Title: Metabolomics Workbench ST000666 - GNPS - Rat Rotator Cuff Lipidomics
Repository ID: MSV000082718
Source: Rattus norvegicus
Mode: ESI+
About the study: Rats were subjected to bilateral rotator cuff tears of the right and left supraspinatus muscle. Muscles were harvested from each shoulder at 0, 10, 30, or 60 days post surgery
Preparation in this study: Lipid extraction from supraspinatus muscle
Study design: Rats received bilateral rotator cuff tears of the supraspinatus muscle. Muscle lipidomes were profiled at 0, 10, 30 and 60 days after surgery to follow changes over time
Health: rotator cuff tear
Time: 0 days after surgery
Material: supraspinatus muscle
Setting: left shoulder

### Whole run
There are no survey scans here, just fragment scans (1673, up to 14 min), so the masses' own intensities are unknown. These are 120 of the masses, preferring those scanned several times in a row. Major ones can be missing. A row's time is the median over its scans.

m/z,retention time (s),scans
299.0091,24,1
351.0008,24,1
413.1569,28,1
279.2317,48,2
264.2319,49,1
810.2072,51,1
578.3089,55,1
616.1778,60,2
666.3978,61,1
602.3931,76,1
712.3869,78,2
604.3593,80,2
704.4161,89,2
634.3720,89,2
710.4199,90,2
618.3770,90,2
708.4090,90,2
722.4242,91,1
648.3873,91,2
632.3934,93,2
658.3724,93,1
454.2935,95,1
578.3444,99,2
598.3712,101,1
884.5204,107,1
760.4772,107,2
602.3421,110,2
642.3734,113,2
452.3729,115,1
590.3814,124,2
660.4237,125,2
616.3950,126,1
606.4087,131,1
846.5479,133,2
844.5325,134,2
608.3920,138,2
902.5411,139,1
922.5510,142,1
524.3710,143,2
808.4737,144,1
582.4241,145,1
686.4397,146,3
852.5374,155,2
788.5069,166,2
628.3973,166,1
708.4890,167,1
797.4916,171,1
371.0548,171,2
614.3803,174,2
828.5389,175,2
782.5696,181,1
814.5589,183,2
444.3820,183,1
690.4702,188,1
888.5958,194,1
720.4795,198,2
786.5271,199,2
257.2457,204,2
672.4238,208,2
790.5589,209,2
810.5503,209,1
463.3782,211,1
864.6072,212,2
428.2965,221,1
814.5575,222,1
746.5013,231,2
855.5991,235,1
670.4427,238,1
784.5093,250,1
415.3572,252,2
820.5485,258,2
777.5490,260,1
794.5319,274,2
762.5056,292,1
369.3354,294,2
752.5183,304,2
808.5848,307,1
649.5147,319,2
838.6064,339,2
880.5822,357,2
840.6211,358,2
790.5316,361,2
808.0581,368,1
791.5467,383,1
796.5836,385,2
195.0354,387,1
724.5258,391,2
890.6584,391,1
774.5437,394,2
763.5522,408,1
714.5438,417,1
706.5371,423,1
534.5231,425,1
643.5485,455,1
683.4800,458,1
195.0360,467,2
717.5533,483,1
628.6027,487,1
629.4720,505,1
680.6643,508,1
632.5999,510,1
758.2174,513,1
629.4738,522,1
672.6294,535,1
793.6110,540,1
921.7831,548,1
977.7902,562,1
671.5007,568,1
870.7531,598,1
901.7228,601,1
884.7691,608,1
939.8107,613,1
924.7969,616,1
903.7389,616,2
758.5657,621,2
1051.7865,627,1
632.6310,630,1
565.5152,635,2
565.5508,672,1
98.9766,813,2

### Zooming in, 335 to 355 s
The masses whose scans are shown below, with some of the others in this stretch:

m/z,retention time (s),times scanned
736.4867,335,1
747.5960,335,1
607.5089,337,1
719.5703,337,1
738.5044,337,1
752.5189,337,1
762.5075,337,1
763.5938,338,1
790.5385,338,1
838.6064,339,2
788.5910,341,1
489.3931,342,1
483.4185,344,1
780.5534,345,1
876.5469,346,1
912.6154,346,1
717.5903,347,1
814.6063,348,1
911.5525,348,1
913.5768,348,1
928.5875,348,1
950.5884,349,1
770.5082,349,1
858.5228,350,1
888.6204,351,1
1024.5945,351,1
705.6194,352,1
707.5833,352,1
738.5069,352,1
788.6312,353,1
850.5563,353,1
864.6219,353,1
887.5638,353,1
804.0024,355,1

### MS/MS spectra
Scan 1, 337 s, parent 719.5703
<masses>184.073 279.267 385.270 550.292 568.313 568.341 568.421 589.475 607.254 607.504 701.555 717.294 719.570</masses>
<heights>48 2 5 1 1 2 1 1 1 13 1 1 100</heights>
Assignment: C39H80N2O7P+; most likely C39H79N2O7P as [M+H]+. No structure assigned. This scan alone may not settle the call. (p = 0.78)

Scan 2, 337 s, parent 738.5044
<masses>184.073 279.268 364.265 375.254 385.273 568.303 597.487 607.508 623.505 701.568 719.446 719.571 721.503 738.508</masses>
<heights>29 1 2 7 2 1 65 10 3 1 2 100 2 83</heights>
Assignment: Tentative composition C41H73NO8P+. This scan alone may not settle the call.

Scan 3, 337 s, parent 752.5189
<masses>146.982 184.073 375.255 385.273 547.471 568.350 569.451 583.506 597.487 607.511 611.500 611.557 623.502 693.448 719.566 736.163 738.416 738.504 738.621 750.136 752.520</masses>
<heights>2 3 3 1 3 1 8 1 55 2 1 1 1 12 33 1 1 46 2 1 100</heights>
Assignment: Likely the lipid PC 34:5 (C42H74NO8P, [M+H]+). (p = 0.77).
Peak formulas, by exact mass: 375.255 C23H35O4+ | 547.471 C35H63O4+ | 693.448 C39H66O8P+ (C3H9N lost) | 738.504 C41H73NO8P+ (CH2 lost) | 752.520 C42H75NO8P+ precursor

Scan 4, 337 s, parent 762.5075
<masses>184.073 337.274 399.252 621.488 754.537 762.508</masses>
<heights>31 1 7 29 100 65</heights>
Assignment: Tentative composition C43H73NO8P+. This scan alone may not settle the call.

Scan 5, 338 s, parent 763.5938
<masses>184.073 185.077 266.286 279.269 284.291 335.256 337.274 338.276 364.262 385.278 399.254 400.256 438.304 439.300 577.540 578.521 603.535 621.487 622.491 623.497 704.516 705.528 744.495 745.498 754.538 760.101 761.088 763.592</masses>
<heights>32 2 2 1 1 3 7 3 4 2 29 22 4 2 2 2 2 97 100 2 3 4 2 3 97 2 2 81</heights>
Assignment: A weak lead: PC 33:1, C41H80NO8P, [M+NH4]+. (p = 0.64).
Peak formulas, by exact mass: 337.274 C21H37O3+ | 399.254 C25H35O4+ | 621.487 C34H70O7P+ (C7H14N2O lost) | 763.592 C41H84N2O8P+ precursor

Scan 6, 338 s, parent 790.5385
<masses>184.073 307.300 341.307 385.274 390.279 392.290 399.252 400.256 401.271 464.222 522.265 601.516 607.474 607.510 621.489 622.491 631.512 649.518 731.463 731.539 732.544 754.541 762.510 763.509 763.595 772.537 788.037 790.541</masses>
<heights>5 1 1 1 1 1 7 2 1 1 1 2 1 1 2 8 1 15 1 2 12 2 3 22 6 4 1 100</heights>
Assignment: Tentative composition C45H77NO8P+.

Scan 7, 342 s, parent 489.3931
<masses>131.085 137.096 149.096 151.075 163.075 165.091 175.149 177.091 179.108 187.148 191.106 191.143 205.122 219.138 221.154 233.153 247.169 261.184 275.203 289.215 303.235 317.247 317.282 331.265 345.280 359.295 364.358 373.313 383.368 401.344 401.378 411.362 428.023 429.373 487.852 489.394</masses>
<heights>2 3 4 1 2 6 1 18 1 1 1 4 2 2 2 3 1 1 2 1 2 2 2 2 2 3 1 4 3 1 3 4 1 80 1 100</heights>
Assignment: Composition C31H53O4+; not identified further. (p = 0.98).
Peak formulas, by exact mass: 149.096 C10H13O+ | 165.091 C10H13O2+ | 177.091 C11H13O2+ | 191.143 C13H19O+ | 233.153 C15H21O2+ | 411.362 C29H47O+ (C2H6O3 lost) | 429.373 C29H49O2+ (C2H4O2 lost) | 489.394 C31H53O4+ precursor

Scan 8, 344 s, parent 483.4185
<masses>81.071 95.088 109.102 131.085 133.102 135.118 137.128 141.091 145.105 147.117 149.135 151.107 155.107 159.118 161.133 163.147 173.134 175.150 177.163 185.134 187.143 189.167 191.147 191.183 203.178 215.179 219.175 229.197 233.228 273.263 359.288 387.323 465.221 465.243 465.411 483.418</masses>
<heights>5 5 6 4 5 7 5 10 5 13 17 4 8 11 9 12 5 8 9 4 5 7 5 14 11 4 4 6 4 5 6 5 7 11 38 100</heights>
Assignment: Tentative composition C33H55O2+.

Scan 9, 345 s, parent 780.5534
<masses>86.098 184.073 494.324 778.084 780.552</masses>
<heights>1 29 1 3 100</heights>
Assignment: C44H79NO8P+; most likely C44H78NO8P as [M+H]+. No structure assigned. (p = 0.92) Likely class: Glycerophospholipids.

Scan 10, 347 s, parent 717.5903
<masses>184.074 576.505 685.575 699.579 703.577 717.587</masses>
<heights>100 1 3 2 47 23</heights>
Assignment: [M+H]+ of SM 35:1;O2, C40H81N2O6P (rule-based lipid annotation).
Peak formulas, by exact mass: 703.577 C39H80N2O6P+ (CH2 lost) | 717.587 C40H82N2O6P+ precursor

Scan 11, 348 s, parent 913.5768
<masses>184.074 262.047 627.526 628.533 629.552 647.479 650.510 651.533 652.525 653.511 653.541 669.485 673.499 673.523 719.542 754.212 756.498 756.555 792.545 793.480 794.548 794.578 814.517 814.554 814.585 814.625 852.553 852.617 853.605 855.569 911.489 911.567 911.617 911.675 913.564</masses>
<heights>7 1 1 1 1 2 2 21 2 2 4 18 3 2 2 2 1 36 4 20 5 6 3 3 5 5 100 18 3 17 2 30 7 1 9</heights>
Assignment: A weak lead: PI 40:5, C49H85O13P, [M+H]+. This scan alone may not settle the call. (p = 0.66).
Peak formulas, by exact mass: 669.485 C38H70O7P+ | 852.553 C47H81O11P+•

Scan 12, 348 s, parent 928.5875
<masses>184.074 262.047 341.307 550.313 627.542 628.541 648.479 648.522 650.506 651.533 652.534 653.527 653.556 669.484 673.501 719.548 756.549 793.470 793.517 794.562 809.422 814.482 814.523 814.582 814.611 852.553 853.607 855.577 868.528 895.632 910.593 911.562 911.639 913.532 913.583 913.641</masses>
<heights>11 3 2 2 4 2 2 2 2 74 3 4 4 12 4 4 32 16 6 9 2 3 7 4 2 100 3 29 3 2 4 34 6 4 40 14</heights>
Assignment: Tentative composition C49H87NO13P+. This scan alone may not settle the call. (p = 0.88).
Peak formulas, by exact mass: 669.484 C38H70O7P+ | 793.517 C48H74O7P+ | 814.523 C43H77NO11P+ (C6H10O2 lost) | 852.553 C47H81O11P+• | 855.577 C47H84O11P+ (C2H3NO2 lost) | 911.562 C49H84O13P+ (NH3 lost)

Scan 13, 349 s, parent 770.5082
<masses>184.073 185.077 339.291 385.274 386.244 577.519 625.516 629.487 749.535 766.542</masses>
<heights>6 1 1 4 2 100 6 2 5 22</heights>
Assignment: Tentative composition C45H73NO7P+. This scan alone may not settle the call. (p = 0.72).
Peak formulas, by exact mass: 577.519 C37H69O4+ (C8H4NO3P lost) | 625.516 C41H69O4+ (C4H4NO3P lost)

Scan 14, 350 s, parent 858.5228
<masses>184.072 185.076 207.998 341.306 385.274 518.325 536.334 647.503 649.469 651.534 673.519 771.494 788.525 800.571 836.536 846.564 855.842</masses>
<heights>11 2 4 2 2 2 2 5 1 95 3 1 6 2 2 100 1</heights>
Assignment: Composition C46H78NNaO10P+; not identified further. (p = 0.92) Likely class: Glycerophospholipids. This ion alone may not settle the call.

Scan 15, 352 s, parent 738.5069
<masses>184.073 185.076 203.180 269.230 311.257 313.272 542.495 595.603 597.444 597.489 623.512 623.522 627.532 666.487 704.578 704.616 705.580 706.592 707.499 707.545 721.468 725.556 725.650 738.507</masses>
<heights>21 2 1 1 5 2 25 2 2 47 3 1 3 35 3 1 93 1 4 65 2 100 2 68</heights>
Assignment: Composition C41H73NO8P+; not identified further. This scan alone may not settle the call. Much of the strong signal is not assigned to this ion.

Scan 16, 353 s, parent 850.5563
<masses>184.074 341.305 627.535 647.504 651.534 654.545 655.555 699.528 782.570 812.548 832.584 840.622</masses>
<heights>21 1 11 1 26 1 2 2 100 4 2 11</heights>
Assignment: Tentatively CCC=CCC=CCC=CCC=CCC=CCC=CCCC(=O)OC(COC(=O)CCCCCCCCCCCCCCCCC)COP(=O)(O)OCCNCC(=O)O or a related isomer (C47H80NO10P, [M+H]+). (p = 0.57). Likely class: Glycerophospholipids. This scan alone may not settle the call.
Peak formulas, by exact mass: 627.535 C41H71O4+

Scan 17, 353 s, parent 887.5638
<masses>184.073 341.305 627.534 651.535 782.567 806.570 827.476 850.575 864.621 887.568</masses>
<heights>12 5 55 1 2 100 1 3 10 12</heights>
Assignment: Composition C47H84O13P+; not identified further. This scan alone may not settle the call.

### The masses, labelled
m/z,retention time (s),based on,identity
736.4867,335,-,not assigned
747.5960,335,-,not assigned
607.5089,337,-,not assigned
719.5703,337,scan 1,probably C39H79N2O7P [M+H]+
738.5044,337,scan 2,tentatively C41H73NO8P+
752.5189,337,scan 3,"likely PC 34:5, C42H74NO8P [M+H]+"
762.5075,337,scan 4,tentatively C43H73NO8P+
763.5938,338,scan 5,"tentatively PC 33:1, C41H80NO8P [M+NH4]+"
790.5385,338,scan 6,tentatively C45H77NO8P+
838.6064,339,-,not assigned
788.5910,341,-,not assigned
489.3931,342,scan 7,C31H53O4+
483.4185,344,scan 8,tentatively C33H55O2+
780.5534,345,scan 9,probably C44H78NO8P [M+H]+
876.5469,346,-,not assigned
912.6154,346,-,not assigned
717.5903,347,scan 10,"SM 35:1;O2, C40H81N2O6P [M+H]+"
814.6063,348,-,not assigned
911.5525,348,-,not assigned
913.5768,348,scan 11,"tentatively PI 40:5, C49H85O13P [M+H]+"
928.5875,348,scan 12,tentatively C49H87NO13P+
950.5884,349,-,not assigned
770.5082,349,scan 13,tentatively C45H73NO7P+
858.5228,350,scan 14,probably C46H78NNaO10P+
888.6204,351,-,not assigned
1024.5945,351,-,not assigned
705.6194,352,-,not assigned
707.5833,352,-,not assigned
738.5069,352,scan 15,probably C41H73NO8P+ (the spectrum may be mixed)
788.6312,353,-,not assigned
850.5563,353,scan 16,"tentatively CCC=CCC=CCC=CCC=CCC=CCC=CCCC(=O)OC(COC(=O)CCCCCCCCCCCCCCCCC)COP(=O)(O)OCCNCC(=O)O or an isomer, C47H80NO10P [M+H]+"
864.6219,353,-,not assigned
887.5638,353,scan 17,probably C47H84O13P+
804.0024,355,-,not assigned